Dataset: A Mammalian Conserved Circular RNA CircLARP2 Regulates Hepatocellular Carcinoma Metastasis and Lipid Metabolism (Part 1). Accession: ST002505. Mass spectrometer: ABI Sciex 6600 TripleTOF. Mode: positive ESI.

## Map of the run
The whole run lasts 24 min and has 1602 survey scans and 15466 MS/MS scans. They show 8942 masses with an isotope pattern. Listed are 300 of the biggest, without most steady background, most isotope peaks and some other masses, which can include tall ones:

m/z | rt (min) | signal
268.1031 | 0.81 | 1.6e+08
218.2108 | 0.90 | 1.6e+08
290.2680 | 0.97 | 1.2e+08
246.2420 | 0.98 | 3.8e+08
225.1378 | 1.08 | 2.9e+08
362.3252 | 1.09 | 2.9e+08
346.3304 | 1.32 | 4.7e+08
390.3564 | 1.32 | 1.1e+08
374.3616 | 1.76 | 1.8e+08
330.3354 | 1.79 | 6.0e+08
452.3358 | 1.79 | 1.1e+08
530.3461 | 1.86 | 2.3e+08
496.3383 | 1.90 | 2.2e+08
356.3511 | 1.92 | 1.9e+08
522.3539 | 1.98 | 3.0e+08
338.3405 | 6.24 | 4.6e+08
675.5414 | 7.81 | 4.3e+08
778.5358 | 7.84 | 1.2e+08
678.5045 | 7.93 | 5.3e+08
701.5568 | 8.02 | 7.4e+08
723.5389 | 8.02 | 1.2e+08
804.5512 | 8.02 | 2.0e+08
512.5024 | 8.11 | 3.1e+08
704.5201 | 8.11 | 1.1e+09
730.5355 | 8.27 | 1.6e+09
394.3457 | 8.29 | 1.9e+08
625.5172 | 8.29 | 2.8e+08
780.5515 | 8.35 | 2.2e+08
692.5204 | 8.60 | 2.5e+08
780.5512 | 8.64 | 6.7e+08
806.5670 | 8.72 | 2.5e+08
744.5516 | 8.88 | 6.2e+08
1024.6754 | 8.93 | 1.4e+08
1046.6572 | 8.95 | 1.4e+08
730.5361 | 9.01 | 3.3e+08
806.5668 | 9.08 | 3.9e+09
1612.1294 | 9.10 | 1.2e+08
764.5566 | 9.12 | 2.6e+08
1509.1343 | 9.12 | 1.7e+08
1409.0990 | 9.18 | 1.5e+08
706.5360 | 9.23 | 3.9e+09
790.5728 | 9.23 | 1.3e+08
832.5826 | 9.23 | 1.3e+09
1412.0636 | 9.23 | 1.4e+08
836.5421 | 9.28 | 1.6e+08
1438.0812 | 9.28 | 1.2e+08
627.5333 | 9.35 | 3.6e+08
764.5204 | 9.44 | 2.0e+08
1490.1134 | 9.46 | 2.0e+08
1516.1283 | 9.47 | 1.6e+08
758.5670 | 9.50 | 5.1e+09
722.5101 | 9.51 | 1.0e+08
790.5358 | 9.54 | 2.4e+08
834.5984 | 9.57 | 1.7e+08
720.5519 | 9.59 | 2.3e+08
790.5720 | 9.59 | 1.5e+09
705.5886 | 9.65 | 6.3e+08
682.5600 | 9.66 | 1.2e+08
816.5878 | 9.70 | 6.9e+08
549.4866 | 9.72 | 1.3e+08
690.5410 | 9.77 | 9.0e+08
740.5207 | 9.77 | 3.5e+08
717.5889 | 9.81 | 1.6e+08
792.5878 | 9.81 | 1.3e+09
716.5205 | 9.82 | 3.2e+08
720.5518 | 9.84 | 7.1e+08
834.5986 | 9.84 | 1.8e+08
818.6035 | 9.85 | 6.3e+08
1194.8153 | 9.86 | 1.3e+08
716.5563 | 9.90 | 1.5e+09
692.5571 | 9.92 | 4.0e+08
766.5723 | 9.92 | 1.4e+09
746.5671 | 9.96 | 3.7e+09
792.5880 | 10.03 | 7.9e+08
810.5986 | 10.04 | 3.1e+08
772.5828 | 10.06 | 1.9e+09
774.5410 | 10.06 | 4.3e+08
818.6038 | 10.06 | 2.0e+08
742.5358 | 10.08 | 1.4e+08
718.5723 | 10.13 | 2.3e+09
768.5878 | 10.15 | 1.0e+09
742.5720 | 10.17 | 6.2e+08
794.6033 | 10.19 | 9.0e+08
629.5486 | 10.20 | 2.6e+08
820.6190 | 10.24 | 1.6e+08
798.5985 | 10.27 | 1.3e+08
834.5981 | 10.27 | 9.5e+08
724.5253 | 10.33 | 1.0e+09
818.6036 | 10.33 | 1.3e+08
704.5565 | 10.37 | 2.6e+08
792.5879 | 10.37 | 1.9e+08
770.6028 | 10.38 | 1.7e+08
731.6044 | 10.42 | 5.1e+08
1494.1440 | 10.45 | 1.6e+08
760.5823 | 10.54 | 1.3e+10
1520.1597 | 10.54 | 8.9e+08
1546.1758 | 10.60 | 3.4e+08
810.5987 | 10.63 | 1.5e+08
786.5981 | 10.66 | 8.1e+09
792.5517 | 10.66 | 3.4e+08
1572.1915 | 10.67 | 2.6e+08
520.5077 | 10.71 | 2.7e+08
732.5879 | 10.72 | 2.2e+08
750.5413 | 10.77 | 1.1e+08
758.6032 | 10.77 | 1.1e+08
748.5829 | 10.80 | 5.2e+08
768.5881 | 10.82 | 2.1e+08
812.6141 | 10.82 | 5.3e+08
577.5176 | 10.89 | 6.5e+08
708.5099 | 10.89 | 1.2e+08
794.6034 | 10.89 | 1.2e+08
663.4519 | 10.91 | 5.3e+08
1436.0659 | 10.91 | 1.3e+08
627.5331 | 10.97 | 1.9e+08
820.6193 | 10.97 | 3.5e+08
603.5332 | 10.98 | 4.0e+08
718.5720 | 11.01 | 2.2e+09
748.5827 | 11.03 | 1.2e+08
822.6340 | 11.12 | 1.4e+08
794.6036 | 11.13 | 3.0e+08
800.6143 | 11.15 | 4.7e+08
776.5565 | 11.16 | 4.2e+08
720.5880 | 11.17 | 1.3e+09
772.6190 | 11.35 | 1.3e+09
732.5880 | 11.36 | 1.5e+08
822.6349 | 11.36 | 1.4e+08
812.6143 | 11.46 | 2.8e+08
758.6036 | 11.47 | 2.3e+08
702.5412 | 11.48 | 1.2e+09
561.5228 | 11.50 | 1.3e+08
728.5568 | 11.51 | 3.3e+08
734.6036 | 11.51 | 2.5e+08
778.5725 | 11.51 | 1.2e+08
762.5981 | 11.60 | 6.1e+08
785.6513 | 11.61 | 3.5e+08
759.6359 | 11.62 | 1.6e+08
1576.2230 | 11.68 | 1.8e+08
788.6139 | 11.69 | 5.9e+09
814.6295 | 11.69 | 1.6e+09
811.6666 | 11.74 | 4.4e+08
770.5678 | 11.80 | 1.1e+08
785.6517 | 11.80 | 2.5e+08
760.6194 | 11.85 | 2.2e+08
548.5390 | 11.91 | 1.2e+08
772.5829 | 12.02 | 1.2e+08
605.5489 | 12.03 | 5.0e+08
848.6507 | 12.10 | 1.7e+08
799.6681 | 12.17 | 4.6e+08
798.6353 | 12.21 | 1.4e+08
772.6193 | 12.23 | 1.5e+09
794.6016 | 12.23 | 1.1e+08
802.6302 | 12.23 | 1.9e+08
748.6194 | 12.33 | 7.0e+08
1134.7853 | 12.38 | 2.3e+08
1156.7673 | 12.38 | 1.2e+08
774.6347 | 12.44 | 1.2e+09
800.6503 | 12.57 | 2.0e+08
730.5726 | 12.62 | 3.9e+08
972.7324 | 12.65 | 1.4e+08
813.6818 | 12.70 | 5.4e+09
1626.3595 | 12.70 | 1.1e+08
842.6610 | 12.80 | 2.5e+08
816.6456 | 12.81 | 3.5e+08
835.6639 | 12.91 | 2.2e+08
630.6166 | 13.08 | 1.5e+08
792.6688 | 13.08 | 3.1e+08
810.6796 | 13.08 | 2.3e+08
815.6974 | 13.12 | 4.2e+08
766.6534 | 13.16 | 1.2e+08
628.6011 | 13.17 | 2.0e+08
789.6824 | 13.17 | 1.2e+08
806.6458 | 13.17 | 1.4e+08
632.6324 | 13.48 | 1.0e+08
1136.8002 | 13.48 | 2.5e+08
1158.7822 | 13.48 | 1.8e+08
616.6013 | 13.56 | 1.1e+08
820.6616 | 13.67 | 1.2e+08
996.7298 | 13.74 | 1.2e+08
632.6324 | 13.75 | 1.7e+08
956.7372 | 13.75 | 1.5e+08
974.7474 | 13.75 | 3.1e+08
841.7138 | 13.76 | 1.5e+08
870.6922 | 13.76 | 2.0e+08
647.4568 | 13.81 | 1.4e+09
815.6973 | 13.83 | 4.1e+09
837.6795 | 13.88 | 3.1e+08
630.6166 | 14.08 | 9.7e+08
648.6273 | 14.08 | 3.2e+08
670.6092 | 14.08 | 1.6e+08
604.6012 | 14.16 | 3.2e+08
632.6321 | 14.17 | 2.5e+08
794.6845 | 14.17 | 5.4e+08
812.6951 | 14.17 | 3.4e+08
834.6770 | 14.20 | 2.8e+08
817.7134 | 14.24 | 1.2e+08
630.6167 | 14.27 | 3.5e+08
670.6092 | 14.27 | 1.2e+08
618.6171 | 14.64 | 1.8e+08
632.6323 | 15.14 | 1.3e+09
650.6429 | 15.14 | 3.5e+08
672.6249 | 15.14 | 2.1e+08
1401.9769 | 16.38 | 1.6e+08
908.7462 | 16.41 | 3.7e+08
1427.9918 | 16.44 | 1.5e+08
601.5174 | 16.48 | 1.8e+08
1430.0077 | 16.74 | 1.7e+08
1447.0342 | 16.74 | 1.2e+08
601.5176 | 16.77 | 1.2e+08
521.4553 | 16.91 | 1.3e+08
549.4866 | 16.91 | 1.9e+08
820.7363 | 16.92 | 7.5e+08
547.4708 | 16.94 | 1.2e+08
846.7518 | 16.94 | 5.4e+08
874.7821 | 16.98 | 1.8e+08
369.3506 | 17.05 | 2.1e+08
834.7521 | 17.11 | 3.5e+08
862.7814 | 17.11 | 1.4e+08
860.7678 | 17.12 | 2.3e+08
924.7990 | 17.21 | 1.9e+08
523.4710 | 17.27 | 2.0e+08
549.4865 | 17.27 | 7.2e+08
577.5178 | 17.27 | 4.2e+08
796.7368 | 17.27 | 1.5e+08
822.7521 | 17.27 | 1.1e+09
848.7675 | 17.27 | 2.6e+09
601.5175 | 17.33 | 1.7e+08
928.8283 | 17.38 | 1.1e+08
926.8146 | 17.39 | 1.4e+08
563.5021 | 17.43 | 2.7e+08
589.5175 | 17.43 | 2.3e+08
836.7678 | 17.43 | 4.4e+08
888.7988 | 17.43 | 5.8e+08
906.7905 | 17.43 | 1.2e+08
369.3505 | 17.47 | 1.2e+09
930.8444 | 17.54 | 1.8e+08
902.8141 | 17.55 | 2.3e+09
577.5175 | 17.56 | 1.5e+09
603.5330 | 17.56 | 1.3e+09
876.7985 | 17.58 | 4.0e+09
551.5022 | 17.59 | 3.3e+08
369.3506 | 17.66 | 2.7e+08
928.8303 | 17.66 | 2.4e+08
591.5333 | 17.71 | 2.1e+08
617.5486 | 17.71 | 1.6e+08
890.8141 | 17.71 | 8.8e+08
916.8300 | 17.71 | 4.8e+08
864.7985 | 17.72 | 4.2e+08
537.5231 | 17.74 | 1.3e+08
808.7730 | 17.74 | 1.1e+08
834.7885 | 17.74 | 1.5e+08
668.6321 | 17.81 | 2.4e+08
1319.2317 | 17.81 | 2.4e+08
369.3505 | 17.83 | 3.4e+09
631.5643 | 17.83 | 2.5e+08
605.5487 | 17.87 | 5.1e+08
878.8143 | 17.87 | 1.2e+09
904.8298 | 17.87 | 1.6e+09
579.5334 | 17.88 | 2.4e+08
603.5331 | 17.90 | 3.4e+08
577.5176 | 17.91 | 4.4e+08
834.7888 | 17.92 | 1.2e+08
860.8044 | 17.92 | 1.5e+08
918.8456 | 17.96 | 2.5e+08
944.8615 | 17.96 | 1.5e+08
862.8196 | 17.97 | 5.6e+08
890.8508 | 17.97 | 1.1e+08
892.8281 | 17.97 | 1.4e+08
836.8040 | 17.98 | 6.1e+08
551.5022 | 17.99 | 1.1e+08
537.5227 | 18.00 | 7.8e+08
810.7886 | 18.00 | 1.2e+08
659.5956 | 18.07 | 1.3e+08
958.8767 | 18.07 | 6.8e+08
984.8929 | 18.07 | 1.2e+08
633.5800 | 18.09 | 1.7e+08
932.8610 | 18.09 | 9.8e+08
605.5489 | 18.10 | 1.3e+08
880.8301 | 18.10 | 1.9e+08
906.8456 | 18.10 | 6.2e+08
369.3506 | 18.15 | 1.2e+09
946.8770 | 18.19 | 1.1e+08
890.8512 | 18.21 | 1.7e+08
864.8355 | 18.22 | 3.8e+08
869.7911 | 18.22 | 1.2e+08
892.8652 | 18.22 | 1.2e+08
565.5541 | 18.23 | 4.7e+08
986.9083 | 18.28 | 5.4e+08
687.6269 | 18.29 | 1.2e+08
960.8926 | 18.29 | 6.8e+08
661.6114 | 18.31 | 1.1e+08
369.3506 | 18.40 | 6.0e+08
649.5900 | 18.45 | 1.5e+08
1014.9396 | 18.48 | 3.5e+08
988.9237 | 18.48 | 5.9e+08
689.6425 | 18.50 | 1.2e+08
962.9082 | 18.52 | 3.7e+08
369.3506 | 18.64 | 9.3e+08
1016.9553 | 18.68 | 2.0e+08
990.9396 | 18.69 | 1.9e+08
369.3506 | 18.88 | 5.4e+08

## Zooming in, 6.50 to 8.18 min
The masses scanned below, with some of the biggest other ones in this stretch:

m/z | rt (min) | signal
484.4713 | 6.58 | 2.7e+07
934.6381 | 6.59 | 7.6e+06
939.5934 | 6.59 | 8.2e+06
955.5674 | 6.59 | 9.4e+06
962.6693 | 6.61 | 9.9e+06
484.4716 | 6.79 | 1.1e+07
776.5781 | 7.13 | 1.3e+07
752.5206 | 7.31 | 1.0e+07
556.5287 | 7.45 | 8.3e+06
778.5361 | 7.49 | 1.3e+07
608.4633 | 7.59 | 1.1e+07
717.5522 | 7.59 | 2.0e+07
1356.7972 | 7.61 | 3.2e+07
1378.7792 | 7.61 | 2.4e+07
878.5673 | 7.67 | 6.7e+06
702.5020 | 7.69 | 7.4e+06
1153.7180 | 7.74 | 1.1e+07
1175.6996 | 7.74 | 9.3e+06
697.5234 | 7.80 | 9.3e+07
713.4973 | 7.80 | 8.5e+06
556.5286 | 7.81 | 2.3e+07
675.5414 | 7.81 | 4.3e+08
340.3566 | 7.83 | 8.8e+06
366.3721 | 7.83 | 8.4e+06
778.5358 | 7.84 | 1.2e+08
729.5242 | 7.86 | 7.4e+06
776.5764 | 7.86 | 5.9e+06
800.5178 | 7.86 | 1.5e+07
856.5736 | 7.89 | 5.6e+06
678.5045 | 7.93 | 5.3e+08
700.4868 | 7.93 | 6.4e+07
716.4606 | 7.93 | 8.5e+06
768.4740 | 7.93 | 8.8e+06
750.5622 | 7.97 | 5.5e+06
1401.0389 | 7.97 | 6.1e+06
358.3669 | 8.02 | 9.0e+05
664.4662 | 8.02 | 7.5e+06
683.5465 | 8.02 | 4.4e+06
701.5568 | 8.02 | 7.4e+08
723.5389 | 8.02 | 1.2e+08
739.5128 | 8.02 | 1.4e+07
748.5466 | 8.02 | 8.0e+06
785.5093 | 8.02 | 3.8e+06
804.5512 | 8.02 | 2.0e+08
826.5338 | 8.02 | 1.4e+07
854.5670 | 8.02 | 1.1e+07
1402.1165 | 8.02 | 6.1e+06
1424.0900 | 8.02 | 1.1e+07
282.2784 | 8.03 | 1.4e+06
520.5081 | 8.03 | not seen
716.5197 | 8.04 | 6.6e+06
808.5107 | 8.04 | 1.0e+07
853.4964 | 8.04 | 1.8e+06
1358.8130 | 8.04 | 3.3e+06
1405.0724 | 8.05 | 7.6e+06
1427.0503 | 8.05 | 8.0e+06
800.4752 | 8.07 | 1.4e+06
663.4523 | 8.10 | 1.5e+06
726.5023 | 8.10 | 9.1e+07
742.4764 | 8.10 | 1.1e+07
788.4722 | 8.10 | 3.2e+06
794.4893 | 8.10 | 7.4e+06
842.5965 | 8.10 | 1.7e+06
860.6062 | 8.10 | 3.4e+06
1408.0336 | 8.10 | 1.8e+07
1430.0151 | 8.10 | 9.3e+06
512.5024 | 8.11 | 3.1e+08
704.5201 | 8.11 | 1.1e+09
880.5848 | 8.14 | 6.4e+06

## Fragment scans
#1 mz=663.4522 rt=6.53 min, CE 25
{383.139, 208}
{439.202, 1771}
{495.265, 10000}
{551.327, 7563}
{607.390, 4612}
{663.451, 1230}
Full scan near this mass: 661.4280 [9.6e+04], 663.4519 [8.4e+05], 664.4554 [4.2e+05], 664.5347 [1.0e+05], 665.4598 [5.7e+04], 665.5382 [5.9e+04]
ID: [M+H]+, C42H63O4P, CC(C)(C)c1ccc(OP(=O)(Oc2ccc(C(C)(C)C)cc2C(C)(C)C)Oc2ccc(C(C)(C)C)cc2C(C)(C)C)c(C(C)(C)C)c1, Tris(2,4-di-tert-butylphenyl)phosphate [level 2] Regioisomers cannot be ruled out by MS2.
Fragment ions:
  m/z 663.451 precursor
  m/z 607.390 C38H56O4P+
  m/z 551.327 C34H48O4P+
  m/z 495.265 C30H40O4P+
  m/z 439.202 C26H32O4P+

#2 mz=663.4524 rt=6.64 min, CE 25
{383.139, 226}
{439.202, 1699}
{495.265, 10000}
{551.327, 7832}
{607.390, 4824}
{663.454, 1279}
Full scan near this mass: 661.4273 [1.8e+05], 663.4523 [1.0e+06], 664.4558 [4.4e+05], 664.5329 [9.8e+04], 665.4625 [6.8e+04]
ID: Level 2: Tris(2,4-di-tert-butylphenyl)phosphate | C42H63O4P | [M+H]+ | CC(C)(C)c1ccc(OP(=O)(Oc2ccc(C(C)(C)C)cc2C(C)(C)C)Oc2ccc(C(C)(C)C)cc2C(C)(C)C)c(C(C)(C)C)c1 Regioisomers cannot be ruled out by MS2.
Fragment ions:
  m/z 663.454 precursor
  m/z 607.390 C38H56O4P+
  m/z 551.327 C34H48O4P+
  m/z 495.265 C30H40O4P+
  m/z 439.202 C26H32O4P+

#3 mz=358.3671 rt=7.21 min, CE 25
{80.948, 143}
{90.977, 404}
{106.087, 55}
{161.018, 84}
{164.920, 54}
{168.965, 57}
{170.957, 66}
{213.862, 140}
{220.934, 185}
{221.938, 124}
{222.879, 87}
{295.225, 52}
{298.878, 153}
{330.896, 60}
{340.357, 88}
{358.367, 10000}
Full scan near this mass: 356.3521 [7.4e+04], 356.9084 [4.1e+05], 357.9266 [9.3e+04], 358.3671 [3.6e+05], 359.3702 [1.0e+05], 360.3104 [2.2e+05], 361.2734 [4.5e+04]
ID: Neutral losses: H2O to 340.357. Small ions: 106.087 C4H12NO2+.

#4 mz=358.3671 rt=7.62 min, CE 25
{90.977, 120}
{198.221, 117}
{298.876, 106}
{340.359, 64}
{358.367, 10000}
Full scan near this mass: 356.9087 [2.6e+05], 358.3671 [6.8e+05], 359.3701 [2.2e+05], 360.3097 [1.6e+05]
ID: The ion is C22H48NO2+.

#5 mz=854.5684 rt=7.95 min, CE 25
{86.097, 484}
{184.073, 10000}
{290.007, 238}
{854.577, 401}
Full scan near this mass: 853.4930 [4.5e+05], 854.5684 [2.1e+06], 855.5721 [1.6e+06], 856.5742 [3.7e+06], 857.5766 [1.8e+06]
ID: Level 3: PC 42:10 | C50H80NO8P | [M+H]+.
Fragment ions:
  m/z 854.577 precursor
  m/z 184.073 C5H15NO4P+
  m/z 86.097 C5H12N+

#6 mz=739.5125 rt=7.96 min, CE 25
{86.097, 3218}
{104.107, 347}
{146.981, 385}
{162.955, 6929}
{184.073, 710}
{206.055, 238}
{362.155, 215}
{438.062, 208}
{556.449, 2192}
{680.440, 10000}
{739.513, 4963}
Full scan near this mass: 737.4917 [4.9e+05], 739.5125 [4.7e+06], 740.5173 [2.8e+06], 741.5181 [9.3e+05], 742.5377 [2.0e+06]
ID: Probably SM 34:2;O2, C39H77N2O6P, as [M+K]+. Another ion of the same compound would help confirm this. Estimated probability 0.76.
Fragment ions:
  m/z 739.513 precursor
  m/z 680.440 C36H68KNO6P+
  m/z 162.955 C2H5KO4P+
  m/z 86.097 C5H12N+

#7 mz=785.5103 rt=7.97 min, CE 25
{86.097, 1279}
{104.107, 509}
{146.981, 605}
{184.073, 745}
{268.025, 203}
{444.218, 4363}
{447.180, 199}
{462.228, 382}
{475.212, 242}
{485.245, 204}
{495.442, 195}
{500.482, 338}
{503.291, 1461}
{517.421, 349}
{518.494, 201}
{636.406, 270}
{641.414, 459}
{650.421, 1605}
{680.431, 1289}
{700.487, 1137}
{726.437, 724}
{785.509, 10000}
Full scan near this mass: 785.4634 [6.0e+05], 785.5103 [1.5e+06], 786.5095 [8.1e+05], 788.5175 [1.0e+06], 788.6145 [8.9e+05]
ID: Small ions: 104.107 C5H14NO+, 86.097 C5H12N+.

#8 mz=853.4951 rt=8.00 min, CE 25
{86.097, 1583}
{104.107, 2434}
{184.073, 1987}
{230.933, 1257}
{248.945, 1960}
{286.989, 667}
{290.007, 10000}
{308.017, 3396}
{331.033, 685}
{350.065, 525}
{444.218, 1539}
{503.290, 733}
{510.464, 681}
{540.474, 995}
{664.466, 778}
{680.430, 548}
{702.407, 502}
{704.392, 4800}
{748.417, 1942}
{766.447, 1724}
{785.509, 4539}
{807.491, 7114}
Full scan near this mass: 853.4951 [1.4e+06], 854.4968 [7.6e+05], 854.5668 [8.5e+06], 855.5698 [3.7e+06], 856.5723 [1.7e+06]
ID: Neutral losses: CH2O2 to 807.491. Small ions: 104.107 C5H14NO+, 86.097 C5H12N+. Often a marker: 104.107 (choline); isomers are possible.

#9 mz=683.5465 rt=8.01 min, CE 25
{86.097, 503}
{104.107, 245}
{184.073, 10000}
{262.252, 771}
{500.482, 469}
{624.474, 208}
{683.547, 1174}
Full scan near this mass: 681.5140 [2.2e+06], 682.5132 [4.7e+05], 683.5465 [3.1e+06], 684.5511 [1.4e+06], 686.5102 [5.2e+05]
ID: Ion C39H76N2O5P+, likely [M+H-H2O]+ of C39H77N2O6P; structure open. Estimated probability 0.86.
Fragment ions:
  m/z 683.547 precursor
  m/z 500.482 C34H62NO+
  m/z 262.252 C18H32N+
  m/z 184.073 C5H15NO4P+
  m/z 86.097 C5H12N+

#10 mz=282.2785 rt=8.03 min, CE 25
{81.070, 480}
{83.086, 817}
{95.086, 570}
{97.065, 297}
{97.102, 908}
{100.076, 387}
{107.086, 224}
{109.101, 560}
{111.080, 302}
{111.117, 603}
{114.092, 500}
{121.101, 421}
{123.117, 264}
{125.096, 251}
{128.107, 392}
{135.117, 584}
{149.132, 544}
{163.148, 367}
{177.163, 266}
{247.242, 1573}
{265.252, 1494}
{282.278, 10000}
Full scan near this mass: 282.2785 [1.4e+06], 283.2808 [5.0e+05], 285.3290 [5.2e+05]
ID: The ion is C18H36NO+. Possibly formed in the source. Estimated probability 1.00.
Fragment ions:
  m/z 282.278 precursor
  m/z 265.252 C18H33O+
  m/z 247.242 C18H31+
  m/z 149.132 C11H17+
  m/z 135.117 C10H15+
  m/z 128.107 C7H14NO+
  m/z 125.096 C8H13O+
  m/z 123.117 C9H15+
  m/z 121.101 C9H13+
  m/z 114.092 C6H12NO+
  m/z 111.117 C8H15+
  m/z 111.080 C7H11O+
  m/z 109.101 C8H13+
  m/z 107.086 C8H11+
  m/z 100.076 C5H10NO+
  m/z 97.102 C7H13+
  m/z 97.065 C6H9O+
  m/z 95.086 C7H11+
  m/z 83.086 C6H11+
  m/z 81.070 C6H9+

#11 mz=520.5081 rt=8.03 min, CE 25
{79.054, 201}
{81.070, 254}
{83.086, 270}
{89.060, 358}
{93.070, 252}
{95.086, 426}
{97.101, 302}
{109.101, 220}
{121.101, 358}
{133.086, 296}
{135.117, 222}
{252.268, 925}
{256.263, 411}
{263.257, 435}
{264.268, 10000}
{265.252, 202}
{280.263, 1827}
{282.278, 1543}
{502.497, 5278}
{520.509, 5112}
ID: The ion is C34H66NO2+. Estimated probability 1.00. Class: Sphingolipids.
Fragment ions:
  m/z 520.509 precursor
  m/z 502.497 C34H64NO+
  m/z 282.278 C18H36NO+
  m/z 280.263 C18H34NO+
  m/z 264.268 C18H34N+
  m/z 256.263 C16H34NO+
  m/z 252.268 C17H34N+
  m/z 95.086 C7H11+

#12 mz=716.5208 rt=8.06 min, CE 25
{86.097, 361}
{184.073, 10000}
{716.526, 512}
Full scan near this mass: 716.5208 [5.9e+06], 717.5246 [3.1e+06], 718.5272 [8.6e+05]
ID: Ion formula probably C39H75NO8P+. Estimated probability 0.87.
Fragment ions:
  m/z 716.526 precursor
  m/z 184.073 C5H15NO4P+

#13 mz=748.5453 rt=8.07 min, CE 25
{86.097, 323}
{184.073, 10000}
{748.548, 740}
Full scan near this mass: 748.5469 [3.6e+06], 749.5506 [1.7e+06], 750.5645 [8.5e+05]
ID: Probably PC 32:1;O, C40H78NO9P, as [M+H]+. Estimated probability 0.81.
Fragment ions:
  m/z 748.548 precursor
  m/z 184.073 C5H15NO4P+

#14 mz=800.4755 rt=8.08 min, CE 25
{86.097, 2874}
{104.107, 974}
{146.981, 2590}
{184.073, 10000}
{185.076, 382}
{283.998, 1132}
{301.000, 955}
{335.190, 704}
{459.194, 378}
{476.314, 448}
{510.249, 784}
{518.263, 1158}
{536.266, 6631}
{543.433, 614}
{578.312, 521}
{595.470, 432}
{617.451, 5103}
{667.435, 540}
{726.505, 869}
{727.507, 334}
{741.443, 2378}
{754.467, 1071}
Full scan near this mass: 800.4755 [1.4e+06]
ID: Small ions: 104.107 C5H14NO+, 86.097 C5H12N+.

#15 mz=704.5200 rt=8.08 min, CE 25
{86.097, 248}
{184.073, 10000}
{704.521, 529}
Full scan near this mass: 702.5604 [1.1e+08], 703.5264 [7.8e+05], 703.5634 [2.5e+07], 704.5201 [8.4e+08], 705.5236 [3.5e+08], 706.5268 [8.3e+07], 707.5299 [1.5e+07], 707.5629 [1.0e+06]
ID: [M+H]+ of PC 30:1, C38H74NO8P. Estimated probability 0.99.
Fragment ions:
  m/z 704.521 precursor
  m/z 184.073 C5H15NO4P+

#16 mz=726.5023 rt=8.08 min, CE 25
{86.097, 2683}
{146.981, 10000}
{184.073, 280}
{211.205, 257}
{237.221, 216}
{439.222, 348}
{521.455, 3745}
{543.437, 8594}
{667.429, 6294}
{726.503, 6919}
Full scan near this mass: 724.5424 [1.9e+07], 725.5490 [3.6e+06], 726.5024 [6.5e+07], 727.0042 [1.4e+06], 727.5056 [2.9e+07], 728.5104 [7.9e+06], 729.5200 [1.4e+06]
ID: Comes out with scan 15, and the two masses fit one molecule, C38H74NO8P, as [M+H]+ there and [M+Na]+ here. The ion is then C38H74NNaO8P+.
Fragment ions:
  m/z 726.503 precursor
  m/z 667.429 C35H65NaO8P+
  m/z 543.437 C33H60NaO4+
  m/z 146.981 C2H5NaO4P+
  m/z 86.097 C5H12N+

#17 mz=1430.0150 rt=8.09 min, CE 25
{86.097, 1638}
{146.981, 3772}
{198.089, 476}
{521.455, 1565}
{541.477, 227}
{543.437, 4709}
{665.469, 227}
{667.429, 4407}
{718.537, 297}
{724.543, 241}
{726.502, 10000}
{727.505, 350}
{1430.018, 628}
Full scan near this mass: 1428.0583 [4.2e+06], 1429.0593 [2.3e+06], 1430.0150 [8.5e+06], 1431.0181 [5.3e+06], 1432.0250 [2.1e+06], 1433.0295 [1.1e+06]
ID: Comes out with scan 15, and the two masses fit one molecule, C38H74NO8P, as [M+H]+ there and [2M+Na]+ here. So this ion is probably C76H148N2NaO16P2+.

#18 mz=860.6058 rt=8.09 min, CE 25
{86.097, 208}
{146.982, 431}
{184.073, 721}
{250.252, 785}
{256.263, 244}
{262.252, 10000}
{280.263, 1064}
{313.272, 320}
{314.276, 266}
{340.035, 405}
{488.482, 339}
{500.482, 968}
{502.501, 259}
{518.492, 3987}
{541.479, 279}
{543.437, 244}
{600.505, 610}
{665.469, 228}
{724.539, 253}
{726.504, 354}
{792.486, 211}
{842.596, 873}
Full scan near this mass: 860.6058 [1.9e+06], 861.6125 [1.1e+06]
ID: Tentatively the lipid Hex2Cer 34:2;O2 (C46H85NO13, [M+H]+). Estimated probability 0.74.
Fragment ions:
  m/z 518.492 C34H64NO2+
  m/z 500.482 C34H62NO+
  m/z 280.263 C18H34NO+
  m/z 262.252 C18H32N+
  m/z 250.252 C17H32N+

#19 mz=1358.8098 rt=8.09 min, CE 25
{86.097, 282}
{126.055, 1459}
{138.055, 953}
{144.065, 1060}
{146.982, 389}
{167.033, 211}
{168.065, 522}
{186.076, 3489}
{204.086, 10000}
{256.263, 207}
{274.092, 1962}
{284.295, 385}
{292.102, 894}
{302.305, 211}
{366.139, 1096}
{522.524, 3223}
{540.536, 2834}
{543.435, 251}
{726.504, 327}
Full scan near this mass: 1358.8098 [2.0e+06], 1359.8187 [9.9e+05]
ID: Tentatively GM2 d18:0/16:0, CCCCCCCCCCCCCCCC(=O)NC(COC1OC(CO)C(OC2OC(CO)C(OC3OC(CO)C(O)C(O)C3NC(C)=O)C(OC3(C(=O)O)CC(O)C(NC(C)=O)C(C(O)C(O)CO)O3)C2O)C(O)C1O)C(O)CCCCCCCCCCCCCCC or a related isomer (C65H119N3O26, [M+H]+). Estimated probability 0.51.
Fragment ions:
  m/z 366.139 C14H24NO10+
  m/z 292.102 C11H18NO8+
  m/z 274.092 C11H16NO7+
  m/z 204.086 C8H14NO5+
  m/z 186.076 C8H12NO4+
  m/z 168.065 C8H10NO3+
  m/z 144.065 C6H10NO3+
  m/z 138.055 C7H8NO2+
  m/z 126.055 C6H8NO2+
Ranked candidates for C65H119N3O26 [M+H]+:
  GM2 d18:0/16:0, CCCCCCCCCCCCCCCC(=O)NC(COC1OC(CO)C(OC2OC(CO)C(OC3OC(CO)C(O)C(O)C3NC(C)=O)C(OC3(C(=O)O)CC(O)C(NC(C)=O)C(C(O)C(O)CO)O3)C2O)C(O)C1O)C(O)CCCCCCCCCCCCCCC (15%)
  not listed (85%)

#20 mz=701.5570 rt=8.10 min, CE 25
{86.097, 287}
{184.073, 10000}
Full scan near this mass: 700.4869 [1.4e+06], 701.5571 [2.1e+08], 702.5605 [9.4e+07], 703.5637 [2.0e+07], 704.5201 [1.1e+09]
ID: Comes out with scan 6, and the two masses fit one molecule, C39H77N2O6P, as [M+K]+ there and [M+H]+ here. So this ion is probably C39H78N2O6P+.
Fragment ions:
  m/z 184.073 C5H15NO4P+

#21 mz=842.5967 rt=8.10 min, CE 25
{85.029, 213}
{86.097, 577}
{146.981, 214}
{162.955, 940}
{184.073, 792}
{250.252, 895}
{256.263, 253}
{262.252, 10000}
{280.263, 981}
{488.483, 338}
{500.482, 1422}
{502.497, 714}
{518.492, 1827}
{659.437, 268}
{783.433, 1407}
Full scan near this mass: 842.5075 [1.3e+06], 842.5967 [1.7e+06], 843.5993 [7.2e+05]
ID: Appears at about the same time as scan 18, and together they fit one molecule, C46H85NO13, as [M+H]+ there and [M+H-H2O]+ here. Tentatively the lipid Hex2Cer 34:2;O2 (C46H85NO13, [M+H-H2O]+). Estimated probability 0.68.
Fragment ions:
  m/z 518.492 C34H64NO2+
  m/z 500.482 C34H62NO+
  m/z 280.263 C18H34NO+
  m/z 262.252 C18H32N+
  m/z 250.252 C17H32N+
  m/z 86.097 C5H12N+

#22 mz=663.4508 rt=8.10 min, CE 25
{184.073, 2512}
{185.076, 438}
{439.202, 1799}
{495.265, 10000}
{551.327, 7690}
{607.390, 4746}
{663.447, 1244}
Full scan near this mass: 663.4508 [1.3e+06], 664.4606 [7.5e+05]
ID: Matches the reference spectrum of Tris(2,4-di-tert-butylphenyl)phosphate. Formula C42H63O4P, ion [M+H]+, structure P(=O)(Oc1ccc(C(C)(C)C)cc1C(C)(C)C)(Oc1ccc(C(C)(C)C)cc1C(C)(C)C)Oc1ccc(C(C)(C)C)cc1C(C)(C)C.
Fragment ions:
  m/z 663.447 precursor
  m/z 607.390 C38H56O4P+
  m/z 551.327 C34H48O4P+
  m/z 495.265 C30H40O4P+
  m/z 439.202 C26H32O4P+

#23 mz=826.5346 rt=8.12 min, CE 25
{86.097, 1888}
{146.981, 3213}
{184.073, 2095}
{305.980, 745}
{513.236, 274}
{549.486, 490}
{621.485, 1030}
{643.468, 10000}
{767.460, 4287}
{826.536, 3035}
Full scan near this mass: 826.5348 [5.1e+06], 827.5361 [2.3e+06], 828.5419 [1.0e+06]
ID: Ion C46H78NNaO8P+, likely [M+Na]+ of C46H78NO8P; structure open. Estimated probability 0.96. Class: Glycerophospholipids.
Fragment ions:
  m/z 826.536 precursor
  m/z 643.468 C34H69NaO7P+
  m/z 549.486 C33H66NaO4+
  m/z 146.981 C2H5NaO4P+
  m/z 86.097 C5H12N+

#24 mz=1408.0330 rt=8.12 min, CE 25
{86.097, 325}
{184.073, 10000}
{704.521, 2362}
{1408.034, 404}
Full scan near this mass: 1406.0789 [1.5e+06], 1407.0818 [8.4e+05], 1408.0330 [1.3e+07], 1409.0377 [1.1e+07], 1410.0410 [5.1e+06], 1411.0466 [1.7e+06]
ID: Elutes with scan 15, and together they fit one molecule, C38H74NO8P, as [M+H]+ there and [2M+H]+ here. Probably PC 30:1, C38H74NO8P, as [2M+H]+. Another ion of the same compound would help confirm this. Estimated probability 0.88.
Fragment ions:
  m/z 1408.034 precursor
  m/z 184.073 C5H15NO4P+

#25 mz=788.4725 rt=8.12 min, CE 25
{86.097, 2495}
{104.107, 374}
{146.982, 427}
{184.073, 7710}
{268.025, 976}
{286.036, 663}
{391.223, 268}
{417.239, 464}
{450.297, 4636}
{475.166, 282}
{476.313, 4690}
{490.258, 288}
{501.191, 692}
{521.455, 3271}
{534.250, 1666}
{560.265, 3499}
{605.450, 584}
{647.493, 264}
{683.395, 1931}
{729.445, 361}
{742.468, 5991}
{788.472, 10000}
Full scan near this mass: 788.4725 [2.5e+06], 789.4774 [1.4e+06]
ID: Neutral losses: CH2O2 to 742.468. Small ions: 86.097 C5H12N+.

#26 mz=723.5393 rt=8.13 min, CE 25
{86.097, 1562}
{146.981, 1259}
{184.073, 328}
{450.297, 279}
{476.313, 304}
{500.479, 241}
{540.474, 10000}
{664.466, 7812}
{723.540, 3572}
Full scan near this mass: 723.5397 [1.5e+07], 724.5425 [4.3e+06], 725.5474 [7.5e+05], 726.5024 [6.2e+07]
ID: Appears at about the same time as scan 6, and together they fit one molecule, C39H77N2O6P, as [M+K]+ there and [M+Na]+ here. [M+Na]+ of SM 34:2;O2, C39H77N2O6P. Estimated probability 0.99.
Fragment ions:
  m/z 723.540 precursor
  m/z 664.466 C36H68NNaO6P+
  m/z 540.474 C34H63NNaO2+
  m/z 146.981 C2H5NaO4P+
  m/z 86.097 C5H12N+

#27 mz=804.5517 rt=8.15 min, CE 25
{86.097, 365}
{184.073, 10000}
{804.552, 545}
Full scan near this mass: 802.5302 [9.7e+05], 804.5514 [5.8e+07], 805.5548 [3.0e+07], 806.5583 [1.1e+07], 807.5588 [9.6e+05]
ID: Elutes with scan 23, and the two masses fit one molecule, C46H78NO8P, as [M+Na]+ there and [M+H]+ here. [M+H]+ of PC 38:7, C46H78NO8P. Estimated probability 1.00.
Fragment ions:
  m/z 804.552 precursor
  m/z 184.073 C5H15NO4P+

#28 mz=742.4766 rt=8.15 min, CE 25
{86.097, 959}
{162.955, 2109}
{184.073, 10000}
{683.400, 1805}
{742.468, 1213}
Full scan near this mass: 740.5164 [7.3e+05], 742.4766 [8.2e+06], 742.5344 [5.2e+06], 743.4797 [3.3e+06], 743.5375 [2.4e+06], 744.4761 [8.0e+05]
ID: Comes out with scan 15, and the two masses fit one molecule, C38H74NO8P, as [M+H]+ there and [M+K]+ here. Probably PC 30:1, C38H74NO8P, as [M+K]+. Another ion of the same compound would help confirm this. Estimated probability 0.89.
Fragment ions:
  m/z 162.955 C2H5KO4P+
  m/z 86.097 C5H12N+

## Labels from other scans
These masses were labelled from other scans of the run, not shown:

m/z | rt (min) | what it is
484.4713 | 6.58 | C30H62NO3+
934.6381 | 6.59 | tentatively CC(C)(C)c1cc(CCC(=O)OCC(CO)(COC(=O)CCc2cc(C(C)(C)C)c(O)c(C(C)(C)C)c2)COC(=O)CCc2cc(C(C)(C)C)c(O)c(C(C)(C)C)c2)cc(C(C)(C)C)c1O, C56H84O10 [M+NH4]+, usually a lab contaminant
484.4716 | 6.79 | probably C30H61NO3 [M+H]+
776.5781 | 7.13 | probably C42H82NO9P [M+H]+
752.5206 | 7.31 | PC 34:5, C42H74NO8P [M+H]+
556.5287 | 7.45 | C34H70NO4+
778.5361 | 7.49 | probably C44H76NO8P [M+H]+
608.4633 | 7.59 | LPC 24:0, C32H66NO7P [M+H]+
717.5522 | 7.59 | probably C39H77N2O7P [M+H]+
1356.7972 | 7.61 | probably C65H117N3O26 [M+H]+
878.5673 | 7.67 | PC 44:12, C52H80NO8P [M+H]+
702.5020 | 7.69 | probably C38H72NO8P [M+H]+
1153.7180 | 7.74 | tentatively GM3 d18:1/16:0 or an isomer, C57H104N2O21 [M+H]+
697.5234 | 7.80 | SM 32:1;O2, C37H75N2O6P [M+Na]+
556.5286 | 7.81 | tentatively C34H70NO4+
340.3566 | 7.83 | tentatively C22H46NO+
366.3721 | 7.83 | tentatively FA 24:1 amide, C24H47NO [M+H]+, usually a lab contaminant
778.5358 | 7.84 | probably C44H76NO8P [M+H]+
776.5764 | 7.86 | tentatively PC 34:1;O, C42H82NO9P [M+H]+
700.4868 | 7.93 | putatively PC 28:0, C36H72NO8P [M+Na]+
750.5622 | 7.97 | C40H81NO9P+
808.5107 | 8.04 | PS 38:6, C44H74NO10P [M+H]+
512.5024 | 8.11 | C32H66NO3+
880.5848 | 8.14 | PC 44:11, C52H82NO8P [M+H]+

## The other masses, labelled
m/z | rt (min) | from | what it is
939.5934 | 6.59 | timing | probably [M+Na]+ of the molecule that gives 934.6381 (C56H84O10), usually a lab contaminant
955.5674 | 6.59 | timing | probably [M+K]+ of the molecule that gives 934.6381 (C56H84O10), usually a lab contaminant
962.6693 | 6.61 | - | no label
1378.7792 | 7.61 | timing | probably [M+Na]+ of the molecule that gives 1356.7972 (C65H117N3O26)
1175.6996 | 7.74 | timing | probably [M+Na]+ of the molecule that gives 1153.7180 (tentatively GM3 d18:1/16:0 or an isomer)
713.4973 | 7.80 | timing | probably [M+K]+ of the molecule that gives 697.5234 (SM 32:1;O2)
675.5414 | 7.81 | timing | probably [M+H]+ of the molecule that gives 697.5234 (SM 32:1;O2)
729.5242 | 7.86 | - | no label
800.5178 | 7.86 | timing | probably [M+Na]+ of the molecule that gives 778.5358 (C44H76NO8P)
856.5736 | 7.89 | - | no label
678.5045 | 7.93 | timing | probably [M+H]+ of the molecule that gives 700.4868 (putatively PC 28:0)
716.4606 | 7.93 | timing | probably [M+K]+ of the molecule that gives 700.4868 (putatively PC 28:0)
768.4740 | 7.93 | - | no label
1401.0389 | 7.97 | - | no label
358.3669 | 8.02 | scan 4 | probably C22H48NO2+
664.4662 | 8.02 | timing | probably an in-source fragment of the molecule that gives 723.5389 (SM 34:2;O2)
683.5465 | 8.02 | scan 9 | probably C39H77N2O6P [M+H-H2O]+
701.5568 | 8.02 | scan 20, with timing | probably [M+H]+ of the molecule that gives 723.5389 (SM 34:2;O2)
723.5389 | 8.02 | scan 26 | SM 34:2;O2, C39H77N2O6P [M+Na]+
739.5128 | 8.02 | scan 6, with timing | probably [M+K]+ of the molecule that gives 723.5389 (SM 34:2;O2)
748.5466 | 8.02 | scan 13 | likely PC 32:1;O, C40H78NO9P [M+H]+
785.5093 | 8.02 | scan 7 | no label
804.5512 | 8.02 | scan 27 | PC 38:7, C46H78NO8P [M+H]+
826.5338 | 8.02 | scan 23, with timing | probably [M+Na]+ of the molecule that gives 804.5512 (PC 38:7)
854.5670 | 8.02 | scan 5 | PC 42:10, C50H80NO8P [M+H]+
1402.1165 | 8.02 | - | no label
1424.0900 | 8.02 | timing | probably [2M+Na]+ of the molecule that gives 723.5389 (SM 34:2;O2)
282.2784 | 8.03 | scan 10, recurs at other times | C18H36NO+ (perhaps background, or a peak's tail)
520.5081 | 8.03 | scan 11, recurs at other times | C34H66NO2+ (not in the survey scan, so doubtful) (perhaps background, or a peak's tail)
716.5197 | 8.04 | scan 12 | tentatively C39H75NO8P+
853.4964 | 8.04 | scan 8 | no label
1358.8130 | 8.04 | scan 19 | tentatively GM2 d18:0/16:0 or an isomer, C65H119N3O26 [M+H]+
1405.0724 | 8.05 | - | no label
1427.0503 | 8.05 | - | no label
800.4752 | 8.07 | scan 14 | no label
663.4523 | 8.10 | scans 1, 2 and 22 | putatively Tris(2,4-di-tert-butylphenyl)phosphate, C42H63O4P [M+H]+, usually a lab contaminant
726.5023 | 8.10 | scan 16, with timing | probably [M+Na]+ of the molecule that gives 704.5201 (PC 30:1)
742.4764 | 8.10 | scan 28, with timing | probably [M+K]+ of the molecule that gives 704.5201 (PC 30:1)
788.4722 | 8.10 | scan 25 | no label
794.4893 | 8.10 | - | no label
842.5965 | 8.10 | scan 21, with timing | probably [M+H-H2O]+ of the molecule that gives 860.6062 (tentatively Hex2Cer 34:2;O2)
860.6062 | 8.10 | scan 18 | tentatively Hex2Cer 34:2;O2, C46H85NO13 [M+H]+
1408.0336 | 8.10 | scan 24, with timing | probably [2M+H]+ of the molecule that gives 704.5201 (PC 30:1)
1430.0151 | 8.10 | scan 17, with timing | probably [2M+Na]+ of the molecule that gives 704.5201 (PC 30:1)
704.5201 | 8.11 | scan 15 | PC 30:1, C38H74NO8P [M+H]+

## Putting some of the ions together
- At 6.59 min, 3 masses probably come from one molecule, tentatively CC(C)(C)c1cc(CCC(=O)OCC(CO)(COC(=O)CCc2cc(C(C)(C)C)c(O)c(C(C)(C)C)c2)COC(=O)CCc2cc(C(C)(C)C)c(O)c(C(C)(C)C)c2)cc(C(C)(C)C)c1O (C56H84O10), usually a lab contaminant: 934.6381 [M+NH4]+, 939.5934 [M+Na]+ and 955.5674 [M+K]+.
- At 7.61 min, 2 masses probably come from one molecule, C65H117N3O26: 1356.7972 [M+H]+ and 1378.7792 [M+Na]+.
- At 7.74 min, 2 masses probably come from one molecule, tentatively GM3 d18:1/16:0 or an isomer (C57H104N2O21): 1153.7180 [M+H]+ and 1175.6996 [M+Na]+.
- At 7.80 min, 3 masses probably come from one molecule, SM 32:1;O2 (C37H75N2O6P): 697.5234 [M+Na]+, 675.5414 [M+H]+ and 713.4973 [M+K]+.
- At 7.84 min, 2 masses probably come from one molecule, C44H76NO8P: 778.5358 [M+H]+ and 800.5178 [M+Na]+.
- At 7.93 min, 3 masses probably come from one molecule, putatively PC 28:0 (C36H72NO8P): 700.4868 [M+Na]+, 678.5045 [M+H]+ and 716.4606 [M+K]+.
- At 8.02 min, 2 masses probably come from one molecule, PC 38:7 (C46H78NO8P): 804.5512 [M+H]+ and 826.5338 [M+Na]+.
- At 8.02 min, 5 masses probably come from one molecule, SM 34:2;O2 (C39H77N2O6P): 723.5389 [M+Na]+, 701.5568 [M+H]+, 739.5128 [M+K]+, 1424.0900 [2M+Na]+ and 664.4662 fragment.
- At 8.10 min, 2 masses probably come from one molecule, tentatively Hex2Cer 34:2;O2 (C46H85NO13): 860.6062 [M+H]+ and 842.5965 [M+H-H2O]+.
- At 8.11 min, 5 masses probably come from one molecule, PC 30:1 (C38H74NO8P): 704.5201 [M+H]+, 726.5023 [M+Na]+, 742.4764 [M+K]+, 1408.0336 [2M+H]+ and 1430.0151 [2M+Na]+.